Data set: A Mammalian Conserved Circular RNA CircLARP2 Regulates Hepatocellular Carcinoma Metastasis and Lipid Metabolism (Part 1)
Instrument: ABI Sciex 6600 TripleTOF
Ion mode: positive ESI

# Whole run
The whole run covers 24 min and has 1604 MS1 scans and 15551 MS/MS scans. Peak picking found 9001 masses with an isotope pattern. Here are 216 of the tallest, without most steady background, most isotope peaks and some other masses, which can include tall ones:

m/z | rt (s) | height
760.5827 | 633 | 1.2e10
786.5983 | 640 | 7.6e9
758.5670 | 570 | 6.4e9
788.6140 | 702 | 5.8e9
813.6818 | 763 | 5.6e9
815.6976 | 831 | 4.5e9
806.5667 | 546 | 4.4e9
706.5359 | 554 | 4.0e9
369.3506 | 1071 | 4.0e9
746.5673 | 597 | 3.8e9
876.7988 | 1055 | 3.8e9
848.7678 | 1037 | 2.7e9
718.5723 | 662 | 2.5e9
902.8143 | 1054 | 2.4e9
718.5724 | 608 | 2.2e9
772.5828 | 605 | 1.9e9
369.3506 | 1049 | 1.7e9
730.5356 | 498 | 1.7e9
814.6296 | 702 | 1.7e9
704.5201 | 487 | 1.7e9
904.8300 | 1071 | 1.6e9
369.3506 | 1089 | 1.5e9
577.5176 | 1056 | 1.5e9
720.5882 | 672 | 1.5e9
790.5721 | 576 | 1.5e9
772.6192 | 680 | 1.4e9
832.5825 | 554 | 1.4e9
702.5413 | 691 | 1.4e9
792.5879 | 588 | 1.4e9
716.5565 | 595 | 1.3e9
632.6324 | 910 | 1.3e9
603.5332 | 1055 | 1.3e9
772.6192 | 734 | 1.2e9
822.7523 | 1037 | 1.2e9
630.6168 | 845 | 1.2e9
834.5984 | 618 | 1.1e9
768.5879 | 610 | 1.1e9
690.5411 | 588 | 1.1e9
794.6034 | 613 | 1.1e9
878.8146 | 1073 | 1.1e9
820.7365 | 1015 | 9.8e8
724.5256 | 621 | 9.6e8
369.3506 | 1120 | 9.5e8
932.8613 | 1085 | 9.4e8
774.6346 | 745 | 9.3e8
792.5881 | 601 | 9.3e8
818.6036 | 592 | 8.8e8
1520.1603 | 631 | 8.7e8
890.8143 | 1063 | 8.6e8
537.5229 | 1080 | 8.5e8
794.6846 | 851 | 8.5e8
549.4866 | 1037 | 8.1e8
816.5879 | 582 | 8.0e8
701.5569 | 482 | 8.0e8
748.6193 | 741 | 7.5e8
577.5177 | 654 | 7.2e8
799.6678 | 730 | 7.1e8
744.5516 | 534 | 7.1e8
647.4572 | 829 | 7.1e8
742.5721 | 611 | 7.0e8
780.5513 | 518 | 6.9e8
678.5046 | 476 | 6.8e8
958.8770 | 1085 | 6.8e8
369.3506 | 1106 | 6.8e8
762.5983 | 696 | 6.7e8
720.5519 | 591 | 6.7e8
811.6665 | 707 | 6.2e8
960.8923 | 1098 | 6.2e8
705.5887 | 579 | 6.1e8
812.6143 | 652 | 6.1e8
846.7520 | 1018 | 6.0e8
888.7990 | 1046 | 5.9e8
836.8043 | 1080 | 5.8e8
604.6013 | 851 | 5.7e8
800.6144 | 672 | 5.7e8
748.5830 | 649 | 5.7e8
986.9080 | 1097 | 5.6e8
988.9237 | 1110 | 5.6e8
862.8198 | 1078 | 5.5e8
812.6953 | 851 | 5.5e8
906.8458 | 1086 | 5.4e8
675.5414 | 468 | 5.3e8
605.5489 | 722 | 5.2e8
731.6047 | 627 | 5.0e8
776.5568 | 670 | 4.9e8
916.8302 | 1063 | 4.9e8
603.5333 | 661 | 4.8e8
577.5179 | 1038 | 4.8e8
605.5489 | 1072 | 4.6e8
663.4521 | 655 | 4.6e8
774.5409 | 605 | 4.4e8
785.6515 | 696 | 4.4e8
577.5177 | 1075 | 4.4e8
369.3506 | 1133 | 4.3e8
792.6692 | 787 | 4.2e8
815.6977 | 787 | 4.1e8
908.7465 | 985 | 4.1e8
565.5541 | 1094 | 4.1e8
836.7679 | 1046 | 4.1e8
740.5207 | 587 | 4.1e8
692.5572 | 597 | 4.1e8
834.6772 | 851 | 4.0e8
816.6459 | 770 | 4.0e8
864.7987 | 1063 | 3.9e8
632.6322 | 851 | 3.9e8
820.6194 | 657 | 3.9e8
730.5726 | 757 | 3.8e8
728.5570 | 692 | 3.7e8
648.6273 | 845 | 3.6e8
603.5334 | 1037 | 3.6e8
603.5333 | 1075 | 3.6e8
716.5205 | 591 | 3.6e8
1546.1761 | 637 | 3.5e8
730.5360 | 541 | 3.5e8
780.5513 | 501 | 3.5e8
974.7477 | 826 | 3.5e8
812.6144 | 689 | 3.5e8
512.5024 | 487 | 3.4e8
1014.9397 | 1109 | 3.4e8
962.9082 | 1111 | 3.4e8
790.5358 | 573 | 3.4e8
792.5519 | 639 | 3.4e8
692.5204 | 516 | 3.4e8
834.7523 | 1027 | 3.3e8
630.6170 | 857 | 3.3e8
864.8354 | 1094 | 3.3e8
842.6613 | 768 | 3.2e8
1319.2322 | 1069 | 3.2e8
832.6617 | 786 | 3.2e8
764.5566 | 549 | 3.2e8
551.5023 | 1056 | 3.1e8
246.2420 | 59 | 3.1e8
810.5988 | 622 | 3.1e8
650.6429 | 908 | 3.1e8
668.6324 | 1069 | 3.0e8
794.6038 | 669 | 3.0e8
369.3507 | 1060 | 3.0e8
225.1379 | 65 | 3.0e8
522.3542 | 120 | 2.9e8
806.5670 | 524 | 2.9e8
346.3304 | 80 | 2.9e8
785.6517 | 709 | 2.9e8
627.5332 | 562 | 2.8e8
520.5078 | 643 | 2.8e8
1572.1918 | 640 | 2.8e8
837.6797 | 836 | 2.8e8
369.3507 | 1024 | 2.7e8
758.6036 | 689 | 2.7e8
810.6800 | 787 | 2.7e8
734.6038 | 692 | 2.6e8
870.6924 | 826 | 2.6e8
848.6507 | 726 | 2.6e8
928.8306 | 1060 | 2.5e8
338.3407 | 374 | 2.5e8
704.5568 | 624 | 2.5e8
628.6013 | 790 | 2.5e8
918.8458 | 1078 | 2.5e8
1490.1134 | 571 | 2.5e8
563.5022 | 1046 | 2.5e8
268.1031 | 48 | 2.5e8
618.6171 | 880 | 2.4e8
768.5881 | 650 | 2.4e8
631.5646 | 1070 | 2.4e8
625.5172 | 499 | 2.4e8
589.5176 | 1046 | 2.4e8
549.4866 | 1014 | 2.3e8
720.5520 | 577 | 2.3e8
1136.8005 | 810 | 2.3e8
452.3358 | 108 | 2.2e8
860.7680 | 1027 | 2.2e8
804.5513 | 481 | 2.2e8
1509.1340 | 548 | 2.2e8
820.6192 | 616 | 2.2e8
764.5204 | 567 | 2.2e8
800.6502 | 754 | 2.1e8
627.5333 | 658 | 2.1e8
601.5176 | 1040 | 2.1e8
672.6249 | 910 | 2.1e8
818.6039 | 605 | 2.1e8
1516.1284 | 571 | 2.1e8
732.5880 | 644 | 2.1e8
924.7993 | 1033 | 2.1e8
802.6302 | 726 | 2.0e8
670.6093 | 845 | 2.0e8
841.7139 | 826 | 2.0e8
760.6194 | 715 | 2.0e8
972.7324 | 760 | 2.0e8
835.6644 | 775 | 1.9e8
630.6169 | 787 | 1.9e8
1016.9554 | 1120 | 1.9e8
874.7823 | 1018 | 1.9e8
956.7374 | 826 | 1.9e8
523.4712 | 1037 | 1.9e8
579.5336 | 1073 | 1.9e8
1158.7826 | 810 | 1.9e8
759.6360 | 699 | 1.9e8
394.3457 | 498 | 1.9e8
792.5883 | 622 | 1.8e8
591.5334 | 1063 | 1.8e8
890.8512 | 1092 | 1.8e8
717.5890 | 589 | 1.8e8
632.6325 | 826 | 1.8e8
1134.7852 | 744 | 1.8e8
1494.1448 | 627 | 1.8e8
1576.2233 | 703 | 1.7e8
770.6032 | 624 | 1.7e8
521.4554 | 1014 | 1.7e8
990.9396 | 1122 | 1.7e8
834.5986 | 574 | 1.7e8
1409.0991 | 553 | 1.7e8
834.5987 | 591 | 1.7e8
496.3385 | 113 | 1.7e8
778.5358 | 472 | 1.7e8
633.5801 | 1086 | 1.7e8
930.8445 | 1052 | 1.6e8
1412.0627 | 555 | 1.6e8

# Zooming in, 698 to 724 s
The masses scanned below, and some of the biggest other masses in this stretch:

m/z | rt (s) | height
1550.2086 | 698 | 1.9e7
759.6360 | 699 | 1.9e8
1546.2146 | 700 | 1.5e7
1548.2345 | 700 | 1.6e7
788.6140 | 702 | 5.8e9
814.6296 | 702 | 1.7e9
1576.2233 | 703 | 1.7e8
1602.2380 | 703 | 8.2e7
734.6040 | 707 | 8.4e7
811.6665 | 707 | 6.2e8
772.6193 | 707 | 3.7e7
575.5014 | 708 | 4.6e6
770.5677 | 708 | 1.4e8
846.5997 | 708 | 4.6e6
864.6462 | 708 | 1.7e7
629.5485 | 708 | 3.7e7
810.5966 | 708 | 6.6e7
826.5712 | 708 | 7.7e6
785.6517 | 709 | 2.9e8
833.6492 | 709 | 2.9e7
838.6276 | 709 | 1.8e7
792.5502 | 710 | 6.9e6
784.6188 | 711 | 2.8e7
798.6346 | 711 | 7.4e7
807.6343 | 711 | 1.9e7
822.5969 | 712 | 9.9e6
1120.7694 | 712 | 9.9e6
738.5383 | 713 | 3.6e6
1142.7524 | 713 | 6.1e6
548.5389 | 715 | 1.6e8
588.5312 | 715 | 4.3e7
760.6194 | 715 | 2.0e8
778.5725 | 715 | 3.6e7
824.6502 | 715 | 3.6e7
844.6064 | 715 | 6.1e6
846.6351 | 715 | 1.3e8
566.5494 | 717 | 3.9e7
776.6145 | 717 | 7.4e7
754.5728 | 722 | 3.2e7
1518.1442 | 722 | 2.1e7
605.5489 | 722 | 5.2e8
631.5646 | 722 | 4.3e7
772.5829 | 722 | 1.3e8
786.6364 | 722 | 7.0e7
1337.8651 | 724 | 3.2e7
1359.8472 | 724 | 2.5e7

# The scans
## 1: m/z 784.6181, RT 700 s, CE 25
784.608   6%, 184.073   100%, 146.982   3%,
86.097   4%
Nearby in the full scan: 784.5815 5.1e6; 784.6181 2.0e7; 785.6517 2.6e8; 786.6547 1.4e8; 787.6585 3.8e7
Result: Likely formula C45H86NO7P ([M+H]+, ion C45H87NO7P+). Likely class: Glycerophospholipids.
Assigned peaks:
- m/z 184.073 C5H15NO4P+
- m/z 86.097 C5H12N+

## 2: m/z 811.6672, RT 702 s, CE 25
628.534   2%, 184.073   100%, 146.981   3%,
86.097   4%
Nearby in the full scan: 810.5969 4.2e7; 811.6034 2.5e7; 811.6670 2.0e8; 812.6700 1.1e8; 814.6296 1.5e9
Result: [M+H]+ of SM 42:3;O2, C47H91N2O6P.
Assigned peaks:
- m/z 184.073 C5H15NO4P+
- m/z 86.097 C5H12N+

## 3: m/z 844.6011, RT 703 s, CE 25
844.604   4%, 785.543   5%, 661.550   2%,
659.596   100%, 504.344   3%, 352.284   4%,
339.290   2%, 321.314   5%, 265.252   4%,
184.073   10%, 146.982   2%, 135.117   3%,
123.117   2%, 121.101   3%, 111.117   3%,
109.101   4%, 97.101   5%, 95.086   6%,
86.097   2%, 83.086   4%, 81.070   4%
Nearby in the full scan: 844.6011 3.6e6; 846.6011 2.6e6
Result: Likely formula C46H86NO10P ([M+H]+, ion C46H87NO10P+). Likely class: Glycerophospholipids.
Assigned peaks:
- m/z 844.604 C46H87NO10P+ precursor
- m/z 659.596 C43H79O4+
- m/z 265.252 C18H33O+
- m/z 184.073 C5H15NO4P+
- m/z 109.101 C8H13+
- m/z 97.101 C7H13+
- m/z 95.086 C7H11+
- m/z 83.086 C6H11+
- m/z 81.070 C6H9+

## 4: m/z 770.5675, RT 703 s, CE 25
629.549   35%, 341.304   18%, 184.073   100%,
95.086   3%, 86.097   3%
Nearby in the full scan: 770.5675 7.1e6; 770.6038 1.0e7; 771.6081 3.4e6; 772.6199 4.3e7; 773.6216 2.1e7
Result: Ion formula C43H81NO8P+; adduct and structure open. Likely class: Glycerophospholipids.
Assigned peaks:
- m/z 341.304 C21H41O3+
- m/z 184.073 C5H15NO4P+

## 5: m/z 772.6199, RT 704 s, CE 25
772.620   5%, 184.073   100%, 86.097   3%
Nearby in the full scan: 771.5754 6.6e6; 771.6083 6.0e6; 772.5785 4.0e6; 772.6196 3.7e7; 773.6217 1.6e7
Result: [M+H]+ of PC O-36:2, C44H86NO7P.
Assigned peaks:
- m/z 772.620 C44H87NO7P+ precursor
- m/z 184.073 C5H15NO4P+

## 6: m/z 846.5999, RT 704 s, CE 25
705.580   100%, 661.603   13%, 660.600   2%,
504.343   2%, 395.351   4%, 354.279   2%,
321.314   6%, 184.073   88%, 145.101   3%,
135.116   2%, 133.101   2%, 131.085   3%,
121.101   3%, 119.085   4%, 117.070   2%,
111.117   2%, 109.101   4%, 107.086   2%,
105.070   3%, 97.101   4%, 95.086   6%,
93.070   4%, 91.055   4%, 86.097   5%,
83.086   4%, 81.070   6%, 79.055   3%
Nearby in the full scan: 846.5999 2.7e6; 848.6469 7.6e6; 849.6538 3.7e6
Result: Ion formula C49H85NO8P+; adduct and structure open. Likely class: Glycerophospholipids.
Assigned peaks:
- m/z 661.603 C42H79NO4+•
- m/z 395.351 C25H47O3+
- m/z 184.073 C5H15NO4P+
- m/z 97.101 C7H13+
- m/z 95.086 C7H11+
- m/z 93.070 C7H9+
- m/z 91.055 C7H7+
- m/z 86.097 C5H12N+
- m/z 81.070 C6H9+

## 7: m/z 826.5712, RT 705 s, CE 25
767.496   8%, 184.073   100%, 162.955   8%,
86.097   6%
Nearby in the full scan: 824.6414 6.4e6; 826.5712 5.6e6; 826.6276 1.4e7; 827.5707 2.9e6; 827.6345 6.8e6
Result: Ion formula C47H82NNaO7P+; adduct and structure open. Likely class: Glycerophospholipids. Another ion of the same compound would help confirm this.
Assigned peaks:
- m/z 86.097 C5H12N+

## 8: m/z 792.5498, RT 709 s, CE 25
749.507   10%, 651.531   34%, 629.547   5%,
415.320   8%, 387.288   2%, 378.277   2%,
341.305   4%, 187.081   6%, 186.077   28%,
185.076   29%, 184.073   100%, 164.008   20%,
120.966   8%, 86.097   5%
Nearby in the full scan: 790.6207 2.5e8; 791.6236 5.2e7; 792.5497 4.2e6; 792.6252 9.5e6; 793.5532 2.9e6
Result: Ion formula C43H80NNaO8P+; adduct and structure open. Likely class: Glycerophospholipids. Another ion of the same compound would help confirm this.
Assigned peaks:
- m/z 629.547 C39H74NaO4+
- m/z 164.008 C2H8NNaO4P+
- m/z 86.097 C5H12N+

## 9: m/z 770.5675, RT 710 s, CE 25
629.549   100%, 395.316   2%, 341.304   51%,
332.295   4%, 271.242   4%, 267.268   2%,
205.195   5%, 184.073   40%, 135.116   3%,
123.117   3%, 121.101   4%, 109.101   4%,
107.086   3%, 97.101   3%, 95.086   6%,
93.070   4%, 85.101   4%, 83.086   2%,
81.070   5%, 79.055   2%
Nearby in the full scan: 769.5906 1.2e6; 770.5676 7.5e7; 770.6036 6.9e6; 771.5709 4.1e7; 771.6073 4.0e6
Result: Ion formula C43H81NO8P+; adduct and structure open.

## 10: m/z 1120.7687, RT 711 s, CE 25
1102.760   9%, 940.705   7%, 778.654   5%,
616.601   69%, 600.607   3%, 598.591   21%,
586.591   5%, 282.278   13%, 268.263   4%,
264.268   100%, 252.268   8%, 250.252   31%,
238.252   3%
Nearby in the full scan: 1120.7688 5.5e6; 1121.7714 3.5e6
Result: Likely formula C59H109NO18 ([M+H]+, ion C59H110NO18+). Likely class: Sphingolipids.
Assigned peaks:
- m/z 1102.760 C59H108NO17+ (loss of H2O)
- m/z 778.654 C47H88NO7+
- m/z 282.278 C18H36NO+
- m/z 264.268 C18H34N+
- m/z 252.268 C17H34N+
- m/z 250.252 C17H32N+
Structure candidates for C59H109NO18 [M+H]+, most likely first:
- CCCCCCCCC=CCCCCCCCCCCCCC(=O)NC(COC1OC(CO)C(OC2OC(CO)C(OC3OC(CO)C(O)C(O)C3O)C(O)C2O)C(O)C1O)C(O)C=CCCCCCCCCCCCCC (in silico): 0.07
- CCCCCCCCC=CCCCCCCCCCCCCCC(=O)NC(COC1OC(CO)C(OC2OC(CO)C(OC3OC(CO)C(O)C(O)C3O)C(O)C2O)C(O)C1O)C(O)C=CCCCCCCCCCCCC (in silico): 0.05
- something else: 0.88

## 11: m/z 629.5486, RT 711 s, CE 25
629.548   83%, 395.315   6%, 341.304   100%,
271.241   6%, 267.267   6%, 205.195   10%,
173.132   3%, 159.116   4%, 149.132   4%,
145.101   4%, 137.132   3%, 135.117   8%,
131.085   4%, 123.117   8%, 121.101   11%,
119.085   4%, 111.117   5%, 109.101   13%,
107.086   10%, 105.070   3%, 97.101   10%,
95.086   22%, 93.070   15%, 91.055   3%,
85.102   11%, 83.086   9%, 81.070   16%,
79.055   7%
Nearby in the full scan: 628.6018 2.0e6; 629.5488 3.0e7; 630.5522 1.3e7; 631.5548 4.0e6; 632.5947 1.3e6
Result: Tentative composition C41H73O4+.
Assigned peaks:
- m/z 629.548 C41H73O4+ precursor
- m/z 395.315 C24H43O4+
- m/z 341.304 C21H41O3+
- m/z 271.241 C20H31+
- m/z 267.267 C18H35O+
- m/z 205.195 C15H25+
- m/z 135.117 C10H15+
- m/z 131.085 C10H11+
- m/z 123.117 C9H15+
- m/z 121.101 C9H13+
- m/z 111.117 C8H15+
- m/z 109.101 C8H13+
- m/z 107.086 C8H11+
- m/z 97.101 C7H13+
- m/z 95.086 C7H11+
- m/z 93.070 C7H9+
- m/z 85.102 C6H13+
- m/z 83.086 C6H11+
- m/z 81.070 C6H9+
- m/z 79.055 C6H7+

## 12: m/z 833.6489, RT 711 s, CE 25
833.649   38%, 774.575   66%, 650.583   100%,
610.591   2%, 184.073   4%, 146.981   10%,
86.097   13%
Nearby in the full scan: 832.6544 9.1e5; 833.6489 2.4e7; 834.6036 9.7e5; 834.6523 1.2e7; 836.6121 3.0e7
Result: Comes out with scan 2, and together they fit one molecule, C47H91N2O6P, as [M+H]+ there and [M+Na]+ here. That would make the ion C47H91N2NaO6P+.

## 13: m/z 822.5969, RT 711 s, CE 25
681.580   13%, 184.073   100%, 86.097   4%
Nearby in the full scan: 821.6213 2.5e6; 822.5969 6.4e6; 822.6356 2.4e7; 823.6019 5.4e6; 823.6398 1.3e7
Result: Tentative composition C47H85NO8P+. Likely class: Glycerophospholipids. The spectrum may be mixed.
Assigned peaks:
- m/z 184.073 C5H15NO4P+

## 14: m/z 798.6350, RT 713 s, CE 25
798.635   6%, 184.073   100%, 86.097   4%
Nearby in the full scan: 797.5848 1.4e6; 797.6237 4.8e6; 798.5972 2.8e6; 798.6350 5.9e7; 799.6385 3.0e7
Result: Level 3: PC O-38:3 | C46H88NO7P | [M+H]+. Sum composition; the individual chains are not resolved.
Assigned peaks:
- m/z 798.635 C46H89NO7P+ precursor
- m/z 184.073 C5H15NO4P+

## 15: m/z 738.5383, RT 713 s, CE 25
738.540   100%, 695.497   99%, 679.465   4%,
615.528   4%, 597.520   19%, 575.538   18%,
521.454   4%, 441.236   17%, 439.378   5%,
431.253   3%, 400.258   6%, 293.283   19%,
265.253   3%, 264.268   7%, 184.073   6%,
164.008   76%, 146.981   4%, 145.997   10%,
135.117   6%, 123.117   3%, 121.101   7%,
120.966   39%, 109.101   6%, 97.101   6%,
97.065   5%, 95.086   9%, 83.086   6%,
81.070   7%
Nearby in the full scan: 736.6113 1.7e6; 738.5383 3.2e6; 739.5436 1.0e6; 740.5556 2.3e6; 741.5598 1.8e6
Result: Ion formula C40H78NNaO7P+; adduct and structure open. Likely class: Glycerophospholipids.
Assigned peaks:
- m/z 738.540 C40H78NNaO7P+ precursor
- m/z 695.497 C38H73NaO7P+ (loss of C2H5N)
- m/z 521.454 C31H62NaO4+
- m/z 439.378 C27H51O4+
- m/z 400.258 C19H40NNaO4P+
- m/z 264.268 C18H34N+
- m/z 164.008 C2H8NNaO4P+
- m/z 146.981 C2H5NaO4P+
- m/z 145.997 C2H6NNaO3P+
- m/z 135.117 C10H15+
- m/z 121.101 C9H13+
- m/z 109.101 C8H13+
- m/z 97.101 C7H13+
- m/z 97.065 C6H9O+
- m/z 95.086 C7H11+
- m/z 83.086 C6H11+
- m/z 81.070 C6H9+

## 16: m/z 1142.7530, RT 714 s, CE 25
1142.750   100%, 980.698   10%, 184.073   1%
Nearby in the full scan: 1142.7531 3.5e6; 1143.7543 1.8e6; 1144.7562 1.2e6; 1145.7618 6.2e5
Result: Appears at about the same time as scan 10, and the two masses fit one molecule, C59H109NO18, as [M+H]+ there and [M+Na]+ here. Tentatively CCCCCCCCCCCCCCCCCCC=CCCC=CC(O)C(COC1OC(CO)C(OC2OC(CO)C(OC3OC(CO)C(O)C(O)C3O)C(O)C2O)C(O)C1O)NC(=O)CCCCCCCCCCCCC or a related isomer (C59H109NO18, [M+Na]+). Likely class: Sphingolipids. Another ion of the same compound would help confirm this.

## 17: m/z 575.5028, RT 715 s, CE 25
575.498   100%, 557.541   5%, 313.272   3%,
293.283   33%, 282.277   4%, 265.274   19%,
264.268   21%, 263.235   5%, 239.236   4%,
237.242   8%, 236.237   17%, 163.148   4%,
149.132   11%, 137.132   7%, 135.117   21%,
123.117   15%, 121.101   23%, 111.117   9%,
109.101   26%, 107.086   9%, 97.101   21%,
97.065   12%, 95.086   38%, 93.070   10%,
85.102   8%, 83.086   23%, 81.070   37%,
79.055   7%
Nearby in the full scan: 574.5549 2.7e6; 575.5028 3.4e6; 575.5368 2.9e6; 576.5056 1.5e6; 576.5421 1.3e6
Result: Formula candidates: C37H67O4+ 0.82. Assuming C37H67O4+: fragments: 293.283 C20H37O+, 163.148 C12H19+, 149.132 C11H17+, 137.132 C10H17+, 135.117 C10H15+, 123.117 C9H15+, 121.101 C9H13+, 111.117 C8H15+, 109.101 C8H13+, 107.086 C8H11+, 97.101 C7H13+, 97.065 C6H9O+, 95.086 C7H11+, 93.070 C7H9+, 85.102 C6H13+, 83.086 C6H11+, 81.070 C6H9+, 79.055 C6H7+. The spectrum may be mixed.

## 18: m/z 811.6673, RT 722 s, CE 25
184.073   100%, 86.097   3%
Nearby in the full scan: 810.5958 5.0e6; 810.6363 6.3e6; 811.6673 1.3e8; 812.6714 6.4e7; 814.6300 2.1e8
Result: [M+H]+ of SM 42:3;O2, C47H91N2O6P.
Assigned peaks:
- m/z 184.073 C5H15NO4P+

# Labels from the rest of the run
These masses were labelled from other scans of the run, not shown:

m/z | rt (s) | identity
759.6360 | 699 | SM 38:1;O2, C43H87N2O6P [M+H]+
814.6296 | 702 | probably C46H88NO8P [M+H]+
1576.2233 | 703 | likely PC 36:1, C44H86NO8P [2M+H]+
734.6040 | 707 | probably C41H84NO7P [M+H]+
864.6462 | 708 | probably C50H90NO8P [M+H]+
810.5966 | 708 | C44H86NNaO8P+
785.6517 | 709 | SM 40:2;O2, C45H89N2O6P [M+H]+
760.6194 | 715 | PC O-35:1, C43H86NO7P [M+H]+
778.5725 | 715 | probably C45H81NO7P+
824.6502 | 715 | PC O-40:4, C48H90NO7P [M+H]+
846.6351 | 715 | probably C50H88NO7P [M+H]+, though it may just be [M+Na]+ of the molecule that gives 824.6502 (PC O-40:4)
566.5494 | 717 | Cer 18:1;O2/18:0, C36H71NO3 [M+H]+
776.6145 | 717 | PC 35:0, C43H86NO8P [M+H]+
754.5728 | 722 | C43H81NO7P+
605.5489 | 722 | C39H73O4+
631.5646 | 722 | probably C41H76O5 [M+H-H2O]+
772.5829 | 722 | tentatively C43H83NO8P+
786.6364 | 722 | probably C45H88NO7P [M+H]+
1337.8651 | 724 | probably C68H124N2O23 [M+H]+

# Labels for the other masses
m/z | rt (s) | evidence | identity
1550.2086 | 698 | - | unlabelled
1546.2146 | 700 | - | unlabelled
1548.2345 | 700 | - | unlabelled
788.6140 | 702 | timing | probably [M+H]+ of the molecule that gives 1576.2233 (likely PC 36:1)
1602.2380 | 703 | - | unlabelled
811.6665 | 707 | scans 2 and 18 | SM 42:3;O2, C47H91N2O6P [M+H]+
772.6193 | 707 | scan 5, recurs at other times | PC O-36:2, C44H86NO7P [M+H]+ (perhaps background, or a peak's tail)
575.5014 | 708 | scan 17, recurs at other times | unlabelled (perhaps background, or a peak's tail)
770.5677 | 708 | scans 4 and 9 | C43H81NO8P+
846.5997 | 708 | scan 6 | C49H85NO8P+
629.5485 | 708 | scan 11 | tentatively C41H73O4+
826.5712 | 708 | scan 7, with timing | probably C47H82NNaO7P+, though it may just be [M+K]+ of the molecule that gives 810.5966 (C44H86NO8P)
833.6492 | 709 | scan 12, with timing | probably [M+Na]+ of the molecule that gives 811.6665 (SM 42:3;O2)
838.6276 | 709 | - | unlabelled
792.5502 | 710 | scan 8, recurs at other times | probably C43H80NNaO8P+ (perhaps background, or a peak's tail)
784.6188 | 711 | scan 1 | probably C45H86NO7P [M+H]+
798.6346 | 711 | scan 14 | PC O-38:3, C46H88NO7P [M+H]+
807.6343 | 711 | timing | probably [M+Na]+ of the molecule that gives 785.6517 (SM 40:2;O2)
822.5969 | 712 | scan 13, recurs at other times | tentatively C47H85NO8P+ (the spectrum may be mixed) (perhaps background, or a peak's tail)
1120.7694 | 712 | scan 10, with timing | probably [M+H]+ of the molecule that gives 1142.7524 (C59H109NO18)
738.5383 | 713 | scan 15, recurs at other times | C40H78NNaO7P+ (perhaps background, or a peak's tail)
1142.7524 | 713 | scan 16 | tentatively CCCCCCCCCCCCCCCCCCC=CCCC=CC(O)C(COC1OC(CO)C(OC2OC(CO)C(OC3OC(CO)C(O)C(O)C3O)C(O)C2O)C(O)C1O)NC(=O)CCCCCCCCCCCCC or an isomer, C59H109NO18 [M+Na]+
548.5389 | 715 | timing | probably [M+H-H2O]+ of the molecule that gives 566.5494 (Cer 18:1;O2/18:0)
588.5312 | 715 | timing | probably [M+Na]+ of the molecule that gives 566.5494 (Cer 18:1;O2/18:0)
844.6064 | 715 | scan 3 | probably C46H86NO10P [M+H]+
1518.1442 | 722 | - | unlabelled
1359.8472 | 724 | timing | probably [M+Na]+ of the molecule that gives 1337.8651 (C68H124N2O23)

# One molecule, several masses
- At 703 s, 2 masses probably come from one molecule, likely PC 36:1 (C44H86NO8P): 1576.2233 [2M+H]+ and 788.6140 [M+H]+.
- At 707 s, 2 masses probably come from one molecule, SM 42:3;O2 (C47H91N2O6P): 811.6665 [M+H]+ and 833.6492 [M+Na]+.
- At 709 s, 2 masses probably come from one molecule, SM 40:2;O2 (C45H89N2O6P): 785.6517 [M+H]+ and 807.6343 [M+Na]+.
- At 713 s, 2 masses probably come from one molecule, tentatively CCCCCCCCCCCCCCCCCCC=CCCC=CC(O)C(COC1OC(CO)C(OC2OC(CO)C(OC3OC(CO)C(O)C(O)C3O)C(O)C2O)C(O)C1O)NC(=O)CCCCCCCCCCCCC or an isomer (C59H109NO18): 1142.7524 [M+Na]+ and 1120.7694 [M+H]+.
- At 717 s, 3 masses probably come from one molecule, Cer 18:1;O2/18:0 (C36H71NO3): 566.5494 [M+H]+, 588.5312 [M+Na]+ and 548.5389 [M+H-H2O]+.
- At 724 s, 2 masses probably come from one molecule, C68H124N2O23: 1337.8651 [M+H]+ and 1359.8472 [M+Na]+.